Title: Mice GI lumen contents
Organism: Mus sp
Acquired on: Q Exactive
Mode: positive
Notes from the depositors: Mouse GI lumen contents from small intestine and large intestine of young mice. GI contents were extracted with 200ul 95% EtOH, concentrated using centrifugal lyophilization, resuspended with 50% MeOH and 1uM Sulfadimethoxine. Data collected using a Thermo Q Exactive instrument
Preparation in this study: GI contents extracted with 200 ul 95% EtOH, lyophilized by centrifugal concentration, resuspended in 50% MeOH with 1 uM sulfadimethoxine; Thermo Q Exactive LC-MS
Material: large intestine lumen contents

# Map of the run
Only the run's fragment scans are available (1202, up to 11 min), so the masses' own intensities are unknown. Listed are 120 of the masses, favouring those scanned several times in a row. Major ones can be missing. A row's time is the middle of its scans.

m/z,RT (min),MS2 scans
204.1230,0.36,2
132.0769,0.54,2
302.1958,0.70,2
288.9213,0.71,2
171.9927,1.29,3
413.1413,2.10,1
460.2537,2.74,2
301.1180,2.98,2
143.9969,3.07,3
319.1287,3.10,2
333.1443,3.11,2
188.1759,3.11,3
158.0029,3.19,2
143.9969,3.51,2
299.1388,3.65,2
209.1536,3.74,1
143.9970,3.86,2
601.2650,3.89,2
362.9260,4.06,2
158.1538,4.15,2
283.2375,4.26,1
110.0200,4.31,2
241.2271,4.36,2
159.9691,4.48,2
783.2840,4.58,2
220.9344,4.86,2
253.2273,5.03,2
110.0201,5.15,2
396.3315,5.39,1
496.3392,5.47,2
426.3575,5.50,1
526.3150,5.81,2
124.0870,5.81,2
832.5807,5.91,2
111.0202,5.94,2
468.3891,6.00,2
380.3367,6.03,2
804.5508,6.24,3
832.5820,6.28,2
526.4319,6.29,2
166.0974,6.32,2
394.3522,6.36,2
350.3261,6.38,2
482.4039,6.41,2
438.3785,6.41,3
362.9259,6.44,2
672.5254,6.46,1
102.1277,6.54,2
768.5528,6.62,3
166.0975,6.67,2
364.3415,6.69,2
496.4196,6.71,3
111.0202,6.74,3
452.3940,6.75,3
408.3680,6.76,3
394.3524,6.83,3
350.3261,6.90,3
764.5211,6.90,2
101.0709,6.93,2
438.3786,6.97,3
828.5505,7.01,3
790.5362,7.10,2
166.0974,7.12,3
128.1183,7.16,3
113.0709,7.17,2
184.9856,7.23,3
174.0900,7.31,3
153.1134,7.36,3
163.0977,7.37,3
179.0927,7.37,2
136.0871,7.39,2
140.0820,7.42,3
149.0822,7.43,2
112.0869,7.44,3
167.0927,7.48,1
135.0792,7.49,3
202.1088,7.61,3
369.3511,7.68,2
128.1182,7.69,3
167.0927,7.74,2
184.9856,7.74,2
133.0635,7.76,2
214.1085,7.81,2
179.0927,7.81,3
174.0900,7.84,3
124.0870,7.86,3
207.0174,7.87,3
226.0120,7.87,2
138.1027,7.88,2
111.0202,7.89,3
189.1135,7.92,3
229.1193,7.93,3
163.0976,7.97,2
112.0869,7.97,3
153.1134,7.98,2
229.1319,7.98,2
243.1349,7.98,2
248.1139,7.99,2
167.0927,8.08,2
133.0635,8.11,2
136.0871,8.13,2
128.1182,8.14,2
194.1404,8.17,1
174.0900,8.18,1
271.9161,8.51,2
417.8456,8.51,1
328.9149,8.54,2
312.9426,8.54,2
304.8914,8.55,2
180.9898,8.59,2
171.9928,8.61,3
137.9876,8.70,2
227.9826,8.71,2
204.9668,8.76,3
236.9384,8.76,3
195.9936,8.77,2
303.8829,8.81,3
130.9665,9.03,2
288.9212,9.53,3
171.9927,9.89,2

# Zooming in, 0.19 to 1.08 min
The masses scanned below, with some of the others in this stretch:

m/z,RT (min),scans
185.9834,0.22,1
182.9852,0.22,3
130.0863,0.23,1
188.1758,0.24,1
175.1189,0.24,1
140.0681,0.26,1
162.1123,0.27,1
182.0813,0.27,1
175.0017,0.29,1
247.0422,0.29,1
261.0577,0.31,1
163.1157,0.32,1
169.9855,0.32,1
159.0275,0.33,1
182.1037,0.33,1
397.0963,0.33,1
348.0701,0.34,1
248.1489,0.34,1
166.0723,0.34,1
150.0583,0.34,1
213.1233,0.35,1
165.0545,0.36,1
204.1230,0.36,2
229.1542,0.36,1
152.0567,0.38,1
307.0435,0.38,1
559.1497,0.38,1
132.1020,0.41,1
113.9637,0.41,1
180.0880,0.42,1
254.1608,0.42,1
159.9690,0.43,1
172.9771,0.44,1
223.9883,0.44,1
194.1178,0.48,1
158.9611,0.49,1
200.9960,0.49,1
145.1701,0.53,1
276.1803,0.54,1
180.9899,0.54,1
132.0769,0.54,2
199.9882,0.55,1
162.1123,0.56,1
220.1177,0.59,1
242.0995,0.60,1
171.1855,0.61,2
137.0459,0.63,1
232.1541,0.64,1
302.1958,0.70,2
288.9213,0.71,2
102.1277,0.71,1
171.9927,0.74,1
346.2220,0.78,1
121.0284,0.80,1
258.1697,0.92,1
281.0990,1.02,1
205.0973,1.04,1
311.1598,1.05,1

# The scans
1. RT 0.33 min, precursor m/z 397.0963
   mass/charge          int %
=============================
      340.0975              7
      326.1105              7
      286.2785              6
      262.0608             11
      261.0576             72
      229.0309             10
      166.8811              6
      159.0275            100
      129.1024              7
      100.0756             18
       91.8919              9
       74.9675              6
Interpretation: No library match. Candidate ion formulas, none certain: C19H17N4O4S+ 0.38. Fragments with one fitting formula: 129.1024 C6H13N2O+, 100.0756 C5H10NO+.

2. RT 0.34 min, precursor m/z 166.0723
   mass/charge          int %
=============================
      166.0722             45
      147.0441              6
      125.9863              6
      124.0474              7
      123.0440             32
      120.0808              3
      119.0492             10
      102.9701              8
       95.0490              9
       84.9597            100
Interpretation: C6H8N5O+; most likely C6H7N5O as [M+H]+. No structure assigned. Some main peaks are unassigned, so the spectrum may be mixed.

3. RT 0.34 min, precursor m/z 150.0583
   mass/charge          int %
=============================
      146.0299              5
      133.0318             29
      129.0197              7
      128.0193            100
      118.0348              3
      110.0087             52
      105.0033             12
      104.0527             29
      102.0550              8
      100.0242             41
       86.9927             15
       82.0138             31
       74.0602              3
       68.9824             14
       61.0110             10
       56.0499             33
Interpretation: Composition C5H12NO2S+; not identified further. Some main peaks are unassigned, so the spectrum may be mixed.

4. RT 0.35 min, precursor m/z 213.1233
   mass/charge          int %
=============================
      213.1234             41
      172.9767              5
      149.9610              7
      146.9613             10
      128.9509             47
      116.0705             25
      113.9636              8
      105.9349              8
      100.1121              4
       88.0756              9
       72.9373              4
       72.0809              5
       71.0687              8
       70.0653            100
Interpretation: Tentatively Pro-Pro, O=C(O)C1CCCN1C(=O)C1CCCN1 or a related isomer (C10H16N2O3, [M+H]+). Estimated probability 0.54.
Annotated peaks:
70.0653: C4H8N+
72.0809: C4H10N+
88.0756: C4H10NO+
116.0705: C5H10NO2+ loss of C5H7NO
213.1234: C10H17N2O3+ precursor

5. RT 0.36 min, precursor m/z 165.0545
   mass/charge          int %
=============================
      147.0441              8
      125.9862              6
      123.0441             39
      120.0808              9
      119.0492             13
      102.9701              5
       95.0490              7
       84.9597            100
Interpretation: Composition C9H9O3+; not identified further. This scan alone may not settle the call. Some main peaks are unassigned, so the spectrum may be mixed.

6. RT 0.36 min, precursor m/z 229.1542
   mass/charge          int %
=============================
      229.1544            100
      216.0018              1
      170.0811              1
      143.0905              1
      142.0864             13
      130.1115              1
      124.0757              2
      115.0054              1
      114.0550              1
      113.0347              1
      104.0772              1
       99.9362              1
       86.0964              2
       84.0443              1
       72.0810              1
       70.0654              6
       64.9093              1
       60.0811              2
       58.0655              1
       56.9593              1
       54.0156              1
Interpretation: [M]+ of C11H21N2O3; best candidate, uncertain: Tmap, CC(C(=O)N1CCCC1C(=O)[O-])[N+](C)(C)C. Estimated probability 0.68.
Ranked candidates for C11H20N2O3 [M]+:
Tmap, CC(C(=O)N1CCCC1C(=O)[O-])[N+](C)(C)C 0.68
not listed 0.32
Annotated peaks:
58.0655: C3H8N+
60.0811: C3H10N+
70.0654: C4H8N+
72.0810: C4H10N+
84.0443: C4H6NO+
86.0964: C5H12N+
113.0347: C4H5N2O2+
114.0550: C5H8NO2+
124.0757: C7H10NO+
142.0864: C7H12NO2+ loss of C4H9NO
170.0811: C8H12NO3+ loss of C3H9N
229.1544: C11H21N2O3+ precursor

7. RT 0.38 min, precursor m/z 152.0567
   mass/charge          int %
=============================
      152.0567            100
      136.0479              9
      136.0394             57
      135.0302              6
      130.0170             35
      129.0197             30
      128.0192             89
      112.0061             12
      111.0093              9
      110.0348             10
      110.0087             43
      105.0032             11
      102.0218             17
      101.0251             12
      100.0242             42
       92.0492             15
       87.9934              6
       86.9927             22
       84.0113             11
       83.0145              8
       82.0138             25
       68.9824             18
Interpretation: Composition C5H6N5O+; not identified further.

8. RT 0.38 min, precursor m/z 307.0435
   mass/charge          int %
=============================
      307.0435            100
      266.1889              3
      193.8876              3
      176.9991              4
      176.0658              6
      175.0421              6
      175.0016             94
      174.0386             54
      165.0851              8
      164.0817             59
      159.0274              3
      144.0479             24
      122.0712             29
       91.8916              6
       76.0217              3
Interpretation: [M+K]+ of C10H12N4O5, probably Inosine, O=c1nc[nH]c2c1ncn2C1OC(CO)C(O)C1O. This scan alone may not settle the call. Estimated probability 0.80.
Ranked candidates for C10H12N4O5 [M+K]+:
Inosine, O=c1nc[nH]c2c1ncn2C1OC(CO)C(O)C1O 0.80
not listed 0.20
Annotated peaks:
122.0712: C6H8N3+
164.0817: C8H10N3O+
174.0386: C4H6N4O4+•
175.0016: C5H4KN4O+
176.0658: C5H10N3O4+
307.0435: C10H12KN4O5+ precursor

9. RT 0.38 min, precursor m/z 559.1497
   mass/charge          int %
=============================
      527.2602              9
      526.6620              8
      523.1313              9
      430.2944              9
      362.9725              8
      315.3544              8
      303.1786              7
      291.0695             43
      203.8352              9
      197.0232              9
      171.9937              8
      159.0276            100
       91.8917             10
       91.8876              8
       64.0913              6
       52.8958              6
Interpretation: Comes out with scan 8, and together they fit one molecule, C10H12N4O5, as [M+K]+ there and [2M+Na]+ here. So this ion is probably C20H24N8NaO10+.
Annotated peaks:
159.0276: C5H4N4NaO+

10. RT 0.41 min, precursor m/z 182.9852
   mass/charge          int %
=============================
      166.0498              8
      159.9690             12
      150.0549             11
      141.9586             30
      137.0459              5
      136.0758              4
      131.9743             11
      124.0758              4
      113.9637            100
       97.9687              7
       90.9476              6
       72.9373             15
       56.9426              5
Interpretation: Reads as inorganic or metal-containing ion. Estimated probability 0.80.

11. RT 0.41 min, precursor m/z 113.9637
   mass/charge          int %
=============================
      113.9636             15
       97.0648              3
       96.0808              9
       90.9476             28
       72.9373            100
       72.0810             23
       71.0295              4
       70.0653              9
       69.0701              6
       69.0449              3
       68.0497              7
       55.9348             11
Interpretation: Probably not a sample metabolite as such: iron adduct ion, FeC2H4NO+. Estimated probability 0.97.

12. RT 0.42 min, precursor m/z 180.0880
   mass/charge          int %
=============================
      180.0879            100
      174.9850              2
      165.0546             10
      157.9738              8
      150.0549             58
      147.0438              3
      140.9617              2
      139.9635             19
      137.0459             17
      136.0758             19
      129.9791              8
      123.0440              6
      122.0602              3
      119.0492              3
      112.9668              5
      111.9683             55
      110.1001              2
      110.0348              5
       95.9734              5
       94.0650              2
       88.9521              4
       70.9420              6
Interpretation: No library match. No confident formula. Fragments with one fitting formula: 137.0459 C5H5N4O+, 136.0758 C8H10NO+, 123.0440 C7H7O2+, 122.0602 C7H8NO+, 110.0348 C4H4N3O+. Often a marker: 136.0758 (tyrosine immonium); isomers are possible.

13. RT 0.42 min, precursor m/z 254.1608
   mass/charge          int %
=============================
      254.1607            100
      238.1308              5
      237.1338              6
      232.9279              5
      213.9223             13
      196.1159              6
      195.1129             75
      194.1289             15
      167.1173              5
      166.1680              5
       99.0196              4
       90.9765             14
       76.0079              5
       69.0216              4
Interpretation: Tentatively Verpacamide A, NC(N)=NCCCC1NC(=O)C2CCCN2C1=O or a related isomer (C11H19N5O2, [M+H]+). Estimated probability 0.60.
Annotated peaks:
99.0196: C3H3N2O2+
167.1173: C9H15N2O+ loss of C2H5N3O
194.1289: C10H16N3O+ loss of CH4N2O
195.1129: C10H15N2O2+ loss of CH5N3
237.1338: C11H17N4O2+ loss of NH3
238.1308: C10H16N5O2+ loss of CH4
254.1607: C11H20N5O2+ precursor

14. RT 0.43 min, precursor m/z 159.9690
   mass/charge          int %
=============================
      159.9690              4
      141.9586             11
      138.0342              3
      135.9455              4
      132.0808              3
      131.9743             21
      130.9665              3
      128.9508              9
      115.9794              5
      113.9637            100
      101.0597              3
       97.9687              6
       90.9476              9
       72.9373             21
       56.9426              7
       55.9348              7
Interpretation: Reads as inorganic or metal-containing ion. Estimated probability 0.80.

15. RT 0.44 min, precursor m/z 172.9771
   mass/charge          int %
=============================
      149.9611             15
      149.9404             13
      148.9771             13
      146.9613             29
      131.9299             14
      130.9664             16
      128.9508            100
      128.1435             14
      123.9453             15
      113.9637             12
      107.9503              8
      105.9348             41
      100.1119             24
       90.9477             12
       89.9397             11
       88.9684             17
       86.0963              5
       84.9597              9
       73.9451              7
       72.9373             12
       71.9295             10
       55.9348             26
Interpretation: Reads as inorganic or metal-containing ion. Estimated probability 0.80.

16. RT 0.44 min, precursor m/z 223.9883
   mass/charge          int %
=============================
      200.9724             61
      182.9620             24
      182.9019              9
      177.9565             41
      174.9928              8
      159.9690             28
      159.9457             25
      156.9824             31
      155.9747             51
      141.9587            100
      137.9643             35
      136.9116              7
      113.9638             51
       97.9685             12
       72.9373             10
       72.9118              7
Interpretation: Reads as inorganic or metal-containing ion. Estimated probability 0.80.

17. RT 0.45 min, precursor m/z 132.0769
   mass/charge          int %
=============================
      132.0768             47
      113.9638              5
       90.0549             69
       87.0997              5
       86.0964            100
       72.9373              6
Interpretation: Composition C4H10N3O2+; not identified further.

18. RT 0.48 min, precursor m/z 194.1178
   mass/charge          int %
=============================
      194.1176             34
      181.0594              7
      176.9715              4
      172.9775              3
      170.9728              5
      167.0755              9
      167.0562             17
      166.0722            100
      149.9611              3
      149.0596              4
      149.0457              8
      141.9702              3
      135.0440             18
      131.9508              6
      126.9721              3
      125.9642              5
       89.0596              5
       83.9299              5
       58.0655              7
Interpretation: Composition C11H16NO2+; not identified further. This scan alone may not settle the call. Some main peaks are unassigned, so the spectrum may be mixed.

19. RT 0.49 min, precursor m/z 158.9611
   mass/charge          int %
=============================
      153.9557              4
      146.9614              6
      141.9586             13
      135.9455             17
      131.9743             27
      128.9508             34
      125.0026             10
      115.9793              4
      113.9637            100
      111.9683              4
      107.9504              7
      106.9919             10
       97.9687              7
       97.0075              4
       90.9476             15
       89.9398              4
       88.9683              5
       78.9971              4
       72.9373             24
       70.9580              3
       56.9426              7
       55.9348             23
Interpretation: Reads as inorganic or metal-containing ion. Estimated probability 0.80.

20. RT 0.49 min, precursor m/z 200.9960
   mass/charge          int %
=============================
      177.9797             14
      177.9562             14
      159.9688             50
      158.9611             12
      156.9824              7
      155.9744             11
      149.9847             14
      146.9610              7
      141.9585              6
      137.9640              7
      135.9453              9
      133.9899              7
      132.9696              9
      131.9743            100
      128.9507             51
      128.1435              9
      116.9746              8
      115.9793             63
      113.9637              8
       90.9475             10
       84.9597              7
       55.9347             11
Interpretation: Reads as inorganic or metal-containing ion. Estimated probability 0.80.

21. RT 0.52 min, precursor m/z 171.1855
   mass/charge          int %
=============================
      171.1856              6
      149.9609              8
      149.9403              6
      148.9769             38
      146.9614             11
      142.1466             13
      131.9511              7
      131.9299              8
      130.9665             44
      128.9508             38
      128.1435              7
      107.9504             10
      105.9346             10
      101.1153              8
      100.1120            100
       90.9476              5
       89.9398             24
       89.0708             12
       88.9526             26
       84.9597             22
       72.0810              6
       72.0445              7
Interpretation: C10H23N2+; most likely C10H22N2 as [M+H]+. No structure assigned. Some main peaks are unassigned, so the spectrum may be mixed.

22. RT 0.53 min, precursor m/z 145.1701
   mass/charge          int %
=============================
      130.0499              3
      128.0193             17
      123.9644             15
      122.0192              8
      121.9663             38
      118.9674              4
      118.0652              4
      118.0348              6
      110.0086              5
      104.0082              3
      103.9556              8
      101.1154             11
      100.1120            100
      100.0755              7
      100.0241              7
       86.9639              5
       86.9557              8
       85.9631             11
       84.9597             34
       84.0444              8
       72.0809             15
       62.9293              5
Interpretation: C8H21N2+; most likely C8H20N2 as [M+H]+. No structure assigned. Some main peaks are unassigned, so the spectrum may be mixed.

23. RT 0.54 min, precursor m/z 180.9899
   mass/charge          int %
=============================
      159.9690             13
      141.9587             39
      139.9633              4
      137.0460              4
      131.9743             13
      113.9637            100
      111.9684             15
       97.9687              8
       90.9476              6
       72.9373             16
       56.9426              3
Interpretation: Reads as inorganic or metal-containing ion. Estimated probability 0.80.

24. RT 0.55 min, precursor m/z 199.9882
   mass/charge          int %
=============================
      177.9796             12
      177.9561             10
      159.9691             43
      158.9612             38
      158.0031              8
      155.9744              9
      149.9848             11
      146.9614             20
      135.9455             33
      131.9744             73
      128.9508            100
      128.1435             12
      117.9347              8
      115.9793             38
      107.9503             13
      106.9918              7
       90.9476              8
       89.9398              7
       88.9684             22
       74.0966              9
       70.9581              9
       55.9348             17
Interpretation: Reads as inorganic or metal-containing ion. Estimated probability 0.80.

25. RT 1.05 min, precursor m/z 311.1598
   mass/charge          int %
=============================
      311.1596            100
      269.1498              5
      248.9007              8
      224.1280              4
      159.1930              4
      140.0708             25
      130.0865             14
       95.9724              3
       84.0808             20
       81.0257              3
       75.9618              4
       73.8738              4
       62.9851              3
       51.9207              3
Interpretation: Composition C15H23N2O5+; not identified further. Estimated probability 0.98.
Annotated peaks:
84.0808: C5H10N+
130.0865: C6H12NO2+
140.0708: C7H10NO2+
224.1280: C12H18NO3+ loss of C3H5NO2
269.1498: C13H21N2O4+ loss of C2H2O
311.1596: C15H23N2O5+ precursor

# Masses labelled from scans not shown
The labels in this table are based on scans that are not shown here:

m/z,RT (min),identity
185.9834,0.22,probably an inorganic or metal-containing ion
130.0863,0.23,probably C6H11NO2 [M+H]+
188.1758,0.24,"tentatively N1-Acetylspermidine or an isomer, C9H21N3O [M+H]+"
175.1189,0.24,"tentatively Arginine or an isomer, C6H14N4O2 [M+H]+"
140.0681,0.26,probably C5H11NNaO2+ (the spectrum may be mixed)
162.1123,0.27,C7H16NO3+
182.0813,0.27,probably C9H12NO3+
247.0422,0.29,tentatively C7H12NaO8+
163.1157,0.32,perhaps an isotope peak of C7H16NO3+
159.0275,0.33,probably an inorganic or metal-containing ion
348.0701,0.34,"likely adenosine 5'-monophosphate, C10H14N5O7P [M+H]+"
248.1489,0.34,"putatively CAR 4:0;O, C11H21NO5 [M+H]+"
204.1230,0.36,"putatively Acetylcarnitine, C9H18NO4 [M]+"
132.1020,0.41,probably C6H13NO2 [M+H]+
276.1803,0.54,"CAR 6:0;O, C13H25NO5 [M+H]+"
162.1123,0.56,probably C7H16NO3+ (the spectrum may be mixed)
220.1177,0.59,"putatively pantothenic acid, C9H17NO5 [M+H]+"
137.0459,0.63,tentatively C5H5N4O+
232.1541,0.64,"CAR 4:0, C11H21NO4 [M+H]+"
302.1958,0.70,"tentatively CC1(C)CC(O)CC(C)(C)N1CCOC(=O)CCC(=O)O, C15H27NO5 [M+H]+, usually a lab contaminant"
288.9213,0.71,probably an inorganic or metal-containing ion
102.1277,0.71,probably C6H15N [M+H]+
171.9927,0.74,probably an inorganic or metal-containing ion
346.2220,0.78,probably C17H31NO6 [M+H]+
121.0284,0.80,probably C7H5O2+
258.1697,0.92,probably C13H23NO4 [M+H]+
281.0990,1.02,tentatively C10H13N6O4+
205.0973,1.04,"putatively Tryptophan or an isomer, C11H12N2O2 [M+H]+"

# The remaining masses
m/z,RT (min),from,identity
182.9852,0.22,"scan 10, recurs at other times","probably an inorganic or metal-containing ion (perhaps background, or a peak's tail)"
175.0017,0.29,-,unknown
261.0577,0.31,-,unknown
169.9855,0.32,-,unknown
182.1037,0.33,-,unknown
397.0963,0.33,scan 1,unknown
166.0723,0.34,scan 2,probably C6H7N5O [M+H]+ (the spectrum may be mixed)
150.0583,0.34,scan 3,probably C5H12NO2S+ (the spectrum may be mixed)
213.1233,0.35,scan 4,"tentatively Pro-Pro or an isomer, C10H16N2O3 [M+H]+"
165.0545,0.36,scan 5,probably C9H9O3+ (the spectrum may be mixed)
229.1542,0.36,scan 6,"tentatively Tmap, C11H21N2O3 [M]+"
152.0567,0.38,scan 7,probably C5H6N5O+
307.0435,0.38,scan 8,"likely Inosine, C10H12N4O5 [M+K]+"
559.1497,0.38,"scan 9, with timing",probably [2M+Na]+ of the molecule that gives 307.0435 (likely Inosine)
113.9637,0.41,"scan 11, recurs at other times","probably an iron adduct ion (perhaps background, or a peak's tail)"
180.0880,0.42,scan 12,unknown
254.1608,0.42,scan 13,"tentatively Verpacamide A or an isomer, C11H19N5O2 [M+H]+"
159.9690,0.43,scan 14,probably an inorganic or metal-containing ion
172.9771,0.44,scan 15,probably an inorganic or metal-containing ion
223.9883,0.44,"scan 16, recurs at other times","probably an inorganic or metal-containing ion (perhaps background, or a peak's tail)"
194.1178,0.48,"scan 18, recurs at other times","probably C11H16NO2+ (the spectrum may be mixed) (perhaps background, or a peak's tail)"
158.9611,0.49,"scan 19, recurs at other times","probably an inorganic or metal-containing ion (perhaps background, or a peak's tail)"
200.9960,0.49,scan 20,probably an inorganic or metal-containing ion
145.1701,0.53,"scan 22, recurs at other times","probably C8H20N2 [M+H]+ (the spectrum may be mixed) (perhaps background, or a peak's tail)"
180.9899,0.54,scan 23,probably an inorganic or metal-containing ion
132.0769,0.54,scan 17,probably C4H10N3O2+
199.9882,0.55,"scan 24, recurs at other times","probably an inorganic or metal-containing ion (perhaps background, or a peak's tail)"
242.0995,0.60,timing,probably [M+Na]+ of the molecule that gives 220.1177 (putatively pantothenic acid)
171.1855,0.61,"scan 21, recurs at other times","probably C10H22N2 [M+H]+ (the spectrum may be mixed) (perhaps background, or a peak's tail)"
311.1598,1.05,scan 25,C15H23N2O5+

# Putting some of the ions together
- At 0.38 min, 2 masses probably come from one molecule, likely Inosine (C10H12N4O5): 307.0435 [M+K]+ and 559.1497 [2M+Na]+.
- At 0.59 min, 2 masses probably come from one molecule, putatively pantothenic acid (C9H17NO5): 220.1177 [M+H]+ and 242.0995 [M+Na]+.